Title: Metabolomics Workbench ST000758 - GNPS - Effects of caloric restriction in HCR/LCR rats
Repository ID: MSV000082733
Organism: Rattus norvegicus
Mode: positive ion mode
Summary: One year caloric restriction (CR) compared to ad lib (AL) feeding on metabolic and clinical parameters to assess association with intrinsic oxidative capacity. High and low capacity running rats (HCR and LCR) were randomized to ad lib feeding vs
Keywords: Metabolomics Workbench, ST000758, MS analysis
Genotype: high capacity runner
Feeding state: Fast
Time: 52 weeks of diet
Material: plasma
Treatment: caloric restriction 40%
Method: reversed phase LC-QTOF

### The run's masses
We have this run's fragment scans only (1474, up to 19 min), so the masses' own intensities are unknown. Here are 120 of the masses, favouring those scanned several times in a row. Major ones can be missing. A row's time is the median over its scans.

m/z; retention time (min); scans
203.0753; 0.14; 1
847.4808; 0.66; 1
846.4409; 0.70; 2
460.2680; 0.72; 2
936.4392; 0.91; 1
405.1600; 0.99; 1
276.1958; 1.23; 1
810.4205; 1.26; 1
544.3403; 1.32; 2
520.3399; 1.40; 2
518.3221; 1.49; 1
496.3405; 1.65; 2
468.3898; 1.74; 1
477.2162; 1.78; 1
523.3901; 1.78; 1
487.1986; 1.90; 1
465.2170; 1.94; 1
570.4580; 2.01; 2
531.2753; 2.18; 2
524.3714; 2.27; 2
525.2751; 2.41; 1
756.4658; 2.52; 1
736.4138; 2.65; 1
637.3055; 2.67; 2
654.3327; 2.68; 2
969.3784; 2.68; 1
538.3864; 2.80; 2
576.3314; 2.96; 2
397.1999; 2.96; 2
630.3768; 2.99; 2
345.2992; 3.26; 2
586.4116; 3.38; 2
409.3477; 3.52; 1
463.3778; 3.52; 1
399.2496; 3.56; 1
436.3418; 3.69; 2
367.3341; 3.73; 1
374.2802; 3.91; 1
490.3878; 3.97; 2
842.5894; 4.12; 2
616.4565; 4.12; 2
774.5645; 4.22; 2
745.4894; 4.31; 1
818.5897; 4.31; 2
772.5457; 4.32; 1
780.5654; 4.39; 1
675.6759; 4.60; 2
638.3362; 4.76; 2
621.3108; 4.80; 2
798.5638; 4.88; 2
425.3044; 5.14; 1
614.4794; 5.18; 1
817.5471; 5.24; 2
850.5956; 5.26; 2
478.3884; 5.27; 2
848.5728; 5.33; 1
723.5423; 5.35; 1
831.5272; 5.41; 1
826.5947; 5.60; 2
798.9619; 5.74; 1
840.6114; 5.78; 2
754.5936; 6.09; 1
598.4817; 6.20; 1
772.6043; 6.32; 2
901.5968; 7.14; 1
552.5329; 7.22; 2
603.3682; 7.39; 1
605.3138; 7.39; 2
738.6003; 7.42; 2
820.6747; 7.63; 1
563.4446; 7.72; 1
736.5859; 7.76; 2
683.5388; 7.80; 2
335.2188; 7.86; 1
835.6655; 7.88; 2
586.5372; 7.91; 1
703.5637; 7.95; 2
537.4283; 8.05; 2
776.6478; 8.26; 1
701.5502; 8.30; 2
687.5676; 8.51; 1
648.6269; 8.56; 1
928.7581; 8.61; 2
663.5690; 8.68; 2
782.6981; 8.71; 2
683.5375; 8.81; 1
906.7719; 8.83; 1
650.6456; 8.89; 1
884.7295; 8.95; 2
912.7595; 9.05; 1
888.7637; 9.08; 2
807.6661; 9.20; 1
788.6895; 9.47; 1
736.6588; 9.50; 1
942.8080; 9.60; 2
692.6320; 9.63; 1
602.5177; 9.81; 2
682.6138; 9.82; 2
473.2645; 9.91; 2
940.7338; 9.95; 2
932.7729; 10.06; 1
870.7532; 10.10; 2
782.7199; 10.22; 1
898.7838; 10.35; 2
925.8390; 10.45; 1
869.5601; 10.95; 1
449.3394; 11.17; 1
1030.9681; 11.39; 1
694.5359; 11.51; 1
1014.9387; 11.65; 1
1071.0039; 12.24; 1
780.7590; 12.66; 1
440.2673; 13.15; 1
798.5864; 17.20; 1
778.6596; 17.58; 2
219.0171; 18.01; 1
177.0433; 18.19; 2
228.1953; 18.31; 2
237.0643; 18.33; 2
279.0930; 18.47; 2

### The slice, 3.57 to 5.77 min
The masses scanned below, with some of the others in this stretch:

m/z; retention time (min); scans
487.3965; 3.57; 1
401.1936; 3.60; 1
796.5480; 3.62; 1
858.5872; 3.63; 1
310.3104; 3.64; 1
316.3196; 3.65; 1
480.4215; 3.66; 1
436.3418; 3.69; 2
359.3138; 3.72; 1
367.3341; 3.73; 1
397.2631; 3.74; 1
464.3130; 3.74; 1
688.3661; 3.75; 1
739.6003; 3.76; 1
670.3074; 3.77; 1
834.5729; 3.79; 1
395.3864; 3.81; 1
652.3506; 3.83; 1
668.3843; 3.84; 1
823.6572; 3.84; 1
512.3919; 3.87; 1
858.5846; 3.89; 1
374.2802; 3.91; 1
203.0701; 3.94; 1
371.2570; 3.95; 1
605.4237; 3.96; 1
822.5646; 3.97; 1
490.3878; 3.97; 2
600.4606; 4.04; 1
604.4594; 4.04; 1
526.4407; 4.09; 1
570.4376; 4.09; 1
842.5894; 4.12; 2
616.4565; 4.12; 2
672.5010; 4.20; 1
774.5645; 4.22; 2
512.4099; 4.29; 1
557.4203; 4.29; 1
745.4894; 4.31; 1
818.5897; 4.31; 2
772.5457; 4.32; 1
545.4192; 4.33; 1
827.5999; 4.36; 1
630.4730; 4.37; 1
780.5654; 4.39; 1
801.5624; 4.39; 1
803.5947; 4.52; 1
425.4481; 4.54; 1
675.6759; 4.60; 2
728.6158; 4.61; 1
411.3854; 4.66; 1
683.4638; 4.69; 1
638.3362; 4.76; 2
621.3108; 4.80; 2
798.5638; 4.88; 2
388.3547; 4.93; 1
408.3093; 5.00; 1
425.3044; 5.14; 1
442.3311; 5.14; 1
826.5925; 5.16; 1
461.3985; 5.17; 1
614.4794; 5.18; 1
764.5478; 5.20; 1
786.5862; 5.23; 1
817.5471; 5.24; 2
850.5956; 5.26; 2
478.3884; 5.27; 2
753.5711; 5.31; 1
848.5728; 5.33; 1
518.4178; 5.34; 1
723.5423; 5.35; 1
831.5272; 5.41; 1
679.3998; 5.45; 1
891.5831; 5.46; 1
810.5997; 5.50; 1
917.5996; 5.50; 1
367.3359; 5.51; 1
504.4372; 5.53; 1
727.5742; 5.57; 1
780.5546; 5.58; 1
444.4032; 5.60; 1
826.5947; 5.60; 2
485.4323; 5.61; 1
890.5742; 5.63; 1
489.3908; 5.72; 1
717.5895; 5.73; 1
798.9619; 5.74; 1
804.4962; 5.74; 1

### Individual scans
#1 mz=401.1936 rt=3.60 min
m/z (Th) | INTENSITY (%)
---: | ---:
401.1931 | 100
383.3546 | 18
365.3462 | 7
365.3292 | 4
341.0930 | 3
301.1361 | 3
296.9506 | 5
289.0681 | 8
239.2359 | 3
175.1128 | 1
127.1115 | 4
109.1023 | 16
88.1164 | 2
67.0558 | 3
Ion formula probably C21H30NaO6+.

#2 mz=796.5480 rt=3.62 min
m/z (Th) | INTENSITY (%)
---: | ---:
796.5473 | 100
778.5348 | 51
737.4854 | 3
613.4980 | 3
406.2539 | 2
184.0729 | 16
Ion formula probably C44H79NO9P+. This scan alone may not settle the call.

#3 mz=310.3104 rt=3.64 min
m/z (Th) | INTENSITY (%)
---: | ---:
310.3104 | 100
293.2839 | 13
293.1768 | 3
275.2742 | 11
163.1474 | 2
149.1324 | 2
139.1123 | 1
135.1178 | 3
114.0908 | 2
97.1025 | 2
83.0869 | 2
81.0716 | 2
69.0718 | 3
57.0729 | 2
Likely the lipid FA 20:1 amide (C20H39NO, [M+H]+).
Assigned peaks:
m/z 114.0908 C6H12NO+
m/z 135.1178 C10H15+
m/z 139.1123 C9H15O+
m/z 149.1324 C11H17+
m/z 275.2742 C20H35+ (loss of H2O + NH3)
m/z 293.2839 C20H37O+ (loss of NH3)
m/z 310.3104 C20H40NO+ (precursor)

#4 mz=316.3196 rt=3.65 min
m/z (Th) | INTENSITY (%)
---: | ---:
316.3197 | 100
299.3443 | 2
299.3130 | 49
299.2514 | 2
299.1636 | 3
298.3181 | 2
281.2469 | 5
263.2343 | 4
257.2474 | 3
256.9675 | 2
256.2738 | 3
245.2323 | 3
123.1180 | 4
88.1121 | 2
Ion formula probably C19H42NO2+. The call may need more than this one scan.

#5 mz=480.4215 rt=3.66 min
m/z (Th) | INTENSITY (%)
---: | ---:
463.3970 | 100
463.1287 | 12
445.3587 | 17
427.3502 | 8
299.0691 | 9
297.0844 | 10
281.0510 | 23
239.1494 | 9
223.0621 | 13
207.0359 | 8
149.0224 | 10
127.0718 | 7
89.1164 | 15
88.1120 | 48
Mass differences fit NH3 to 463.3970. Fragments with one fitting formula: 88.1120 C5H14N+.

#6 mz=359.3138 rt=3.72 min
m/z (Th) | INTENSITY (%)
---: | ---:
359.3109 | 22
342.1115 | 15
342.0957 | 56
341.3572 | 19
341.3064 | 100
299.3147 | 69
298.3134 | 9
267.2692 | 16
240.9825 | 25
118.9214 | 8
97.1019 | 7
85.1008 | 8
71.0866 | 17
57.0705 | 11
Tentatively the lipid MG 18:0 (C21H42O4, [M+H]+).

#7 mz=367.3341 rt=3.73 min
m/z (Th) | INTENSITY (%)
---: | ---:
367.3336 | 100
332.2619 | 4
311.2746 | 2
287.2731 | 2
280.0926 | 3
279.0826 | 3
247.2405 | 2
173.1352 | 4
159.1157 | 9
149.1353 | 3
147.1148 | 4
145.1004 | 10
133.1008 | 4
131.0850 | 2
Fragments with one fitting formula: 133.1008 C10H13+, 131.0850 C10H11+.

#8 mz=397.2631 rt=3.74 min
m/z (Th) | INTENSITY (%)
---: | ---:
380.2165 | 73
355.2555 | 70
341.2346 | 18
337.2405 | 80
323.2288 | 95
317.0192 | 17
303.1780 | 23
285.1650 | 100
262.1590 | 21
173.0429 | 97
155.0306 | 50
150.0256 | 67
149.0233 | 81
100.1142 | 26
Mass differences fit C2H2O to 355.2555.

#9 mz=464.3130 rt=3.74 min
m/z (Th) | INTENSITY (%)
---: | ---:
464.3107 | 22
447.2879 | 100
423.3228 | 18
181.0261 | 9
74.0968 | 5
Mass differences fit NH3 to 447.2879. Formula candidates: C23H47NO6P+ 0.77; C28H43NNaO3+ 0.10. Under C23H47NO6P+: fragment formulas: 447.2879 C23H44O6P+, 181.0261 C5H10O5P+, 74.0968 C4H12N+.

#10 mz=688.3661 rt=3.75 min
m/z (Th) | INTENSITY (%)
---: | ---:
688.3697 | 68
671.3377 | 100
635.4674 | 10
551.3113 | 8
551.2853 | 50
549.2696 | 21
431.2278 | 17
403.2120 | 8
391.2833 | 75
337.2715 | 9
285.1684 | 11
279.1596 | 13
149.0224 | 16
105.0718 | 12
No confident match or formula.

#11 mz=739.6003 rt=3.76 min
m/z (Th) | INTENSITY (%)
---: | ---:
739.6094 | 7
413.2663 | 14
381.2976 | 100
Comes out with scan 6, and the two masses fit one molecule, C21H42O4, as [M+H]+ there and [2M+Na]+ here. That would make the ion C42H84NaO8+.
Assigned peaks:
m/z 381.2976 C21H42NaO4+
m/z 739.6094 C42H84NaO8+ (precursor)

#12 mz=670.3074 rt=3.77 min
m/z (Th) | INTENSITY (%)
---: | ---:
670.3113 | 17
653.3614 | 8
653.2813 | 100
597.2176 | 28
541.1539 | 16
Mass differences fit NH3 to 653.2813. Formula candidates: C32H48NO14+ 0.60. Top candidate: [M+NH4]+ of C32H44O14. Under C32H48NO14+: assigned ions: 653.2813 C32H45O14+, 597.2176 C28H37O14+, 541.1539 C24H29O14+.

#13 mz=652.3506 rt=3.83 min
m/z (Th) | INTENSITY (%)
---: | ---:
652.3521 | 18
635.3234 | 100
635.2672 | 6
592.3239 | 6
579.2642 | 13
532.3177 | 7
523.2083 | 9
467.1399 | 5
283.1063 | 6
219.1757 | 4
Ion formula probably C34H56NO7P2+.
Assigned peaks:
m/z 219.1757 C15H23O+
m/z 467.1399 C22H29O7P2+
m/z 579.2642 C30H45O7P2+ (loss of C4H11N)
m/z 635.3234 C34H53O7P2+ (loss of NH3)
m/z 652.3521 C34H56NO7P2+ (precursor)

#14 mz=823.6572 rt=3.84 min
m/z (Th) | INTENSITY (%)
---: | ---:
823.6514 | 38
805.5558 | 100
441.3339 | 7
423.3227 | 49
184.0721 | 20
Ion formula probably C54H88NaO4+.

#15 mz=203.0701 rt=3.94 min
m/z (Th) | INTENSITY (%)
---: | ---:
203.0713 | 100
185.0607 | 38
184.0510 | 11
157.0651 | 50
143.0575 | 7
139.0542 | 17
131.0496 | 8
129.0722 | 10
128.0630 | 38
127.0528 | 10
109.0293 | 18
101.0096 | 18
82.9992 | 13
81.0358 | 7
Ion formula probably C12H11O3+. The call may need more than this one scan.
Assigned peaks:
m/z 109.0293 C6H5O2+ (loss of C6H6O)
m/z 128.0630 C10H8+•
m/z 131.0496 C9H7O+ (loss of C3H4O2)
m/z 139.0542 C11H7+ (loss of CH2O2 + H2O)
m/z 157.0651 C11H9O+ (loss of CH2O2)
m/z 185.0607 C12H9O2+ (loss of H2O)
m/z 203.0713 C12H11O3+ (precursor)

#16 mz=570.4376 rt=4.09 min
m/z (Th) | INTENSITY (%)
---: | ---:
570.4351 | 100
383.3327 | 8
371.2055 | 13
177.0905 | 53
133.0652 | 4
Formula candidates: C32H60NO7+ 0.18.

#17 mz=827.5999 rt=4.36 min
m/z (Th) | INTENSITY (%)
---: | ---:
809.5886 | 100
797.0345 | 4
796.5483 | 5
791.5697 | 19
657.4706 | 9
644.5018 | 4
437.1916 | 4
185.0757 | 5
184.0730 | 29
Ion formula probably C46H85NO9P+. The selected precursor is its M+1 isotope peak.

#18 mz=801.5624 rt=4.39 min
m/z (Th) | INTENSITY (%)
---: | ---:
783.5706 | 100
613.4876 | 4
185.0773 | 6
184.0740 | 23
Ion formula probably C44H82O10P+. Another ion of the same compound would help confirm this.

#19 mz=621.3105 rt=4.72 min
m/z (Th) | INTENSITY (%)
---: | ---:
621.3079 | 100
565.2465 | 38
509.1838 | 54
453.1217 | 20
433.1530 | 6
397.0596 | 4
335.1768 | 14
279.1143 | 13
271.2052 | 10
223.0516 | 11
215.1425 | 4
Ion C33H51O7P2+, likely [M+H]+ of C33H50O7P2; structure open. Class: Benzene and substituted derivatives.
Assigned peaks:
m/z 215.1425 C15H19O+
m/z 223.0516 C11H12O3P+
m/z 271.2052 C19H27O+
m/z 397.0596 C17H19O7P2+
m/z 433.1530 C19H31O7P2+
m/z 453.1217 C21H27O7P2+
m/z 509.1838 C25H35O7P2+
m/z 565.2465 C29H43O7P2+ (loss of C4H8)
m/z 621.3079 C33H51O7P2+ (precursor)

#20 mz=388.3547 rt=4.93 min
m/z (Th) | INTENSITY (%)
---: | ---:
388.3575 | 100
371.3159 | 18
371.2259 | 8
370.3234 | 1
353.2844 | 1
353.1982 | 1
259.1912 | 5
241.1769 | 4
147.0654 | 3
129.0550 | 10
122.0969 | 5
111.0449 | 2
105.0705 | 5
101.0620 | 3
Fragments with one fitting formula: 122.0969 C8H12N+, 111.0449 C6H7O2+, 105.0705 C8H9+.

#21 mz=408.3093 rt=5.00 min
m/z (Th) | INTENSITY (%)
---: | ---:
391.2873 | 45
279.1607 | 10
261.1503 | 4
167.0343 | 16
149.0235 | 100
Ion C24H42NO4+, likely [M+NH4]+ of C24H38O4; structure open. Class: Benzene and substituted derivatives.
Assigned peaks:
m/z 149.0235 C8H5O3+
m/z 167.0343 C8H7O4+
m/z 279.1607 C16H23O4+
m/z 391.2873 C24H39O4+ (loss of NH3)

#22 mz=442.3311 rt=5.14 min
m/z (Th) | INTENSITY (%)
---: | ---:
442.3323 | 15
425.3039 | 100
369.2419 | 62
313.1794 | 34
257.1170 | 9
Ion formula C28H44NO3+; adduct and structure open.
Assigned peaks:
m/z 257.1170 C16H17O3+
m/z 313.1794 C20H25O3+
m/z 369.2419 C24H33O3+ (loss of C4H11N)
m/z 425.3039 C28H41O3+ (loss of NH3)
m/z 442.3323 C28H44NO3+ (precursor)

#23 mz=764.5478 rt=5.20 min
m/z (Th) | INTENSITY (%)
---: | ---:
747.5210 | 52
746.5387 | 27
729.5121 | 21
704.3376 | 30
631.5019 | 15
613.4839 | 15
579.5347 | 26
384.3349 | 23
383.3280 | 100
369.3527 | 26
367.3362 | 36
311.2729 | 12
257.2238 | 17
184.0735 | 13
Mass differences fit NH3 to 747.5210, H2O to 746.5387, H2O + NH3 to 729.5121.

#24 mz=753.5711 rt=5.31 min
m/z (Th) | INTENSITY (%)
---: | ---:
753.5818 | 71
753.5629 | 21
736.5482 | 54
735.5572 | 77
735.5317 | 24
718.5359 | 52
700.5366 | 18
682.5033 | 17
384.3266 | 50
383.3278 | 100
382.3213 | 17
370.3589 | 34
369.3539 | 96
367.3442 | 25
Mass differences fit NH3 to 736.5482, H2O + NH3 to 718.5359.

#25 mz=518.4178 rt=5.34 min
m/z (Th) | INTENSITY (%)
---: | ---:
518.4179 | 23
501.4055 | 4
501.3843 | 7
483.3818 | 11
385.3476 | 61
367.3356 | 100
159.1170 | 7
Ion C32H56NO4+, likely [M+NH4]+ of C32H52O4; structure open.
Assigned peaks:
m/z 159.1170 C12H15+
m/z 367.3356 C27H43+
m/z 385.3476 C27H45O+
m/z 483.3818 C32H51O3+ (loss of H2O + NH3)
m/z 518.4179 C32H56NO4+ (precursor)

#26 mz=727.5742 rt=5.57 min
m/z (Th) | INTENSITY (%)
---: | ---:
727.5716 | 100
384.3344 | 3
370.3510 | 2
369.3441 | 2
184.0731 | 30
Fragments are those of a sphingomyelin. Mass fits SM 36:3;O2, C41H79N2O6P, as [M+H]+. Sum composition; the individual chains are not resolved.
Assigned peaks:
m/z 184.0731 C5H15NO4P+
m/z 727.5716 C41H80N2O6P+ (precursor)

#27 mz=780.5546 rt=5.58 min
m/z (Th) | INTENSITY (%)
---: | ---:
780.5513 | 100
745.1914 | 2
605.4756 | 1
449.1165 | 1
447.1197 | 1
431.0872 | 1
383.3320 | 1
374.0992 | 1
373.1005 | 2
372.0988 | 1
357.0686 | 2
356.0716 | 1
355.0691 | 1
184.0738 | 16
[M+H]+ of PC 36:5, C44H78NO8P (rule-based lipid annotation).
Assigned peaks:
m/z 184.0738 C5H15NO4P+
m/z 383.3320 C27H43O+
m/z 780.5513 C44H79NO8P+ (precursor)

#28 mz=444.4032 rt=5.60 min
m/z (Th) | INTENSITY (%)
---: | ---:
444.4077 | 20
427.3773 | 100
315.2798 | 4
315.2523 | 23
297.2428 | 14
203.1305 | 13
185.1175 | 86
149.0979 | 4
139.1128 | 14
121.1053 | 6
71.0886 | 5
Ion formula C26H54NO4+; adduct and structure open. Class: Fatty Acyls.
Assigned peaks:
m/z 139.1128 C9H15O+
m/z 185.1175 C10H17O3+
m/z 315.2523 C18H35O4+
m/z 427.3773 C26H51O4+ (loss of NH3)
m/z 444.4077 C26H54NO4+ (precursor)

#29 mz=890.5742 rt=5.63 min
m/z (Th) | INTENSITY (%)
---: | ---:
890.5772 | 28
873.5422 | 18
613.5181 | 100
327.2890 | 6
Ion C46H85NO13P+, likely [M+NH4]+ of C46H81O13P; structure open. Class: Glycerophospholipids.
Assigned peaks:
m/z 327.2890 C20H39O3+
m/z 613.5181 C40H69O4+
m/z 890.5772 C46H85NO13P+ (precursor)

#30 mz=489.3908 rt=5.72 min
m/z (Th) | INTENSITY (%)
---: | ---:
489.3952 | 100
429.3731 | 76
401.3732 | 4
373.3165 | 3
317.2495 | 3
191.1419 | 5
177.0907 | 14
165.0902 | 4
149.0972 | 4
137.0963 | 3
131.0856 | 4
Ion formula C31H53O4+; adduct and structure open.
Assigned peaks:
m/z 131.0856 C10H11+
m/z 137.0963 C9H13O+
m/z 149.0972 C10H13O+
m/z 177.0907 C11H13O2+
m/z 317.2495 C21H33O2+
m/z 429.3731 C29H49O2+ (loss of C2H4O2)
m/z 489.3952 C31H53O4+ (precursor)

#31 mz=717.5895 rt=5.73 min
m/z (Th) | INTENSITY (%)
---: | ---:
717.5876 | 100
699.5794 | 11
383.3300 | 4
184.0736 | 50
Level 3: SM 35:1;O2 | C40H81N2O6P | [M+H]+.
Assigned peaks:
m/z 184.0736 C5H15NO4P+
m/z 699.5794 C40H80N2O5P+ (loss of H2O)
m/z 717.5876 C40H82N2O6P+ (precursor)

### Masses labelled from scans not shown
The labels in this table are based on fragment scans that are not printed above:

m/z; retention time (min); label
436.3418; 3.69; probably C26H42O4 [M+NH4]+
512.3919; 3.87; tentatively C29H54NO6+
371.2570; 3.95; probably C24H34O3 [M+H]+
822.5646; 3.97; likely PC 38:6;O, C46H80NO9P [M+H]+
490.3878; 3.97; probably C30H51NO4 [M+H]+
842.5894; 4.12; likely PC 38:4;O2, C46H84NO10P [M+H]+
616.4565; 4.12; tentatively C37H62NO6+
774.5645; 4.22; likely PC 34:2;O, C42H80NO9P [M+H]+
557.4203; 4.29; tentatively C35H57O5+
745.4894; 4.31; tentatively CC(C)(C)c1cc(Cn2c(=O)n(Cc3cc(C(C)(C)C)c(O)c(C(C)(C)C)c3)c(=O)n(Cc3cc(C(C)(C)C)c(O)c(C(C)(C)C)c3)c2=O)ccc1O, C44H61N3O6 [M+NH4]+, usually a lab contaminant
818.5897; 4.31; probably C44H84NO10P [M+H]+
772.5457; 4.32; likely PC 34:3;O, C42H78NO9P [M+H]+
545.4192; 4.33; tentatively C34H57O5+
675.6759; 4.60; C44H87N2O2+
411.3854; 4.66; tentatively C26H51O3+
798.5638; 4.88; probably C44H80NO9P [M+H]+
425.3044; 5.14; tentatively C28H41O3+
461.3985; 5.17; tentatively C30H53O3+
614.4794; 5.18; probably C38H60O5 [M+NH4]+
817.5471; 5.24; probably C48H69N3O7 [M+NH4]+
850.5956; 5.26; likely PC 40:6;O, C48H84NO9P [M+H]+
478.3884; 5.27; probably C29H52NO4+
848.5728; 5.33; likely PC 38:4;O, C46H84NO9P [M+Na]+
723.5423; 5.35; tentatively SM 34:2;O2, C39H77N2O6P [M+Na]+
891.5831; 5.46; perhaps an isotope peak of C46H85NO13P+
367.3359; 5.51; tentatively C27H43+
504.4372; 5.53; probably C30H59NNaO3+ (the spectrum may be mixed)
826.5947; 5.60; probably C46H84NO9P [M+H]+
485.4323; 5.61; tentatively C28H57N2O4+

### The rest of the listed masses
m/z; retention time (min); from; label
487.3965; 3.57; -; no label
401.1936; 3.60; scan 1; tentatively C21H30NaO6+
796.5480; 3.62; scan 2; tentatively C44H79NO9P+
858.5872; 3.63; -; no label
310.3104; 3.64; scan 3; likely FA 20:1 amide, C20H39NO [M+H]+
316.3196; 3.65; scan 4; tentatively C19H42NO2+
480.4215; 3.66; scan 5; no label
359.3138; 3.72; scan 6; tentatively MG 18:0, C21H42O4 [M+H]+
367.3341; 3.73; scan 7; no label
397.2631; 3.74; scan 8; no label
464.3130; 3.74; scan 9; no label
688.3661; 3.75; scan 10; no label
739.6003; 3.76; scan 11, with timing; probably [2M+Na]+ of the molecule that gives 359.3138 (tentatively MG 18:0)
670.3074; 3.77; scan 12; no label
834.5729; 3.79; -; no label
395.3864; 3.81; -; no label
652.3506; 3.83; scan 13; tentatively C34H56NO7P2+
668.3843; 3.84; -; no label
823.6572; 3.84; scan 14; tentatively C54H88NaO4+
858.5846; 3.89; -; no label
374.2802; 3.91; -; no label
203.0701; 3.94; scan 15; tentatively C12H11O3+
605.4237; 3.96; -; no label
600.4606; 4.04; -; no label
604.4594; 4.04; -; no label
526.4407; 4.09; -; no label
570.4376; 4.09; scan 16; no label
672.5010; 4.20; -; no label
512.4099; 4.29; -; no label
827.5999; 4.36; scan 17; perhaps an isotope peak of C46H85NO9P+
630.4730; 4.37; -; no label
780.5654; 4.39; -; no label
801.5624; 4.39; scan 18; tentatively C44H82O10P+
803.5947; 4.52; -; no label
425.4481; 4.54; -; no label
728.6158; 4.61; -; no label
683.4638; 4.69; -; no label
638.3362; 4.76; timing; probably [M+NH4]+ of the molecule that gives 621.3108 (C33H50O7P2)
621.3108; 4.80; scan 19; probably C33H50O7P2 [M+H]+
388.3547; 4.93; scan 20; no label
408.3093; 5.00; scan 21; probably C24H38O4 [M+NH4]+
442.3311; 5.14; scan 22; C28H44NO3+
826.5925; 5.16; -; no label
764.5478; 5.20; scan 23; no label
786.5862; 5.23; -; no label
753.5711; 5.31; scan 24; no label
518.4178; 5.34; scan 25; probably C32H52O4 [M+NH4]+
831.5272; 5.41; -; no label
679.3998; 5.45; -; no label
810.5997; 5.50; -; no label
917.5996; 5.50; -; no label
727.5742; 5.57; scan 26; SM 36:3;O2, C41H79N2O6P [M+H]+
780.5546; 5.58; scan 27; PC 36:5, C44H78NO8P [M+H]+
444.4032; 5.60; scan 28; C26H54NO4+
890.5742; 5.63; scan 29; probably C46H81O13P [M+NH4]+
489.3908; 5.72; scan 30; C31H53O4+
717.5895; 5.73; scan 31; SM 35:1;O2, C40H81N2O6P [M+H]+
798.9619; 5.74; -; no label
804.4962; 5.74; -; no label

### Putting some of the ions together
- At 3.72 min, 2 masses probably come from one molecule, tentatively MG 18:0 (C21H42O4): 359.3138 [M+H]+ and 739.6003 [2M+Na]+.
- At 4.80 min, 2 masses probably come from one molecule, C33H50O7P2: 621.3108 [M+H]+ and 638.3362 [M+NH4]+.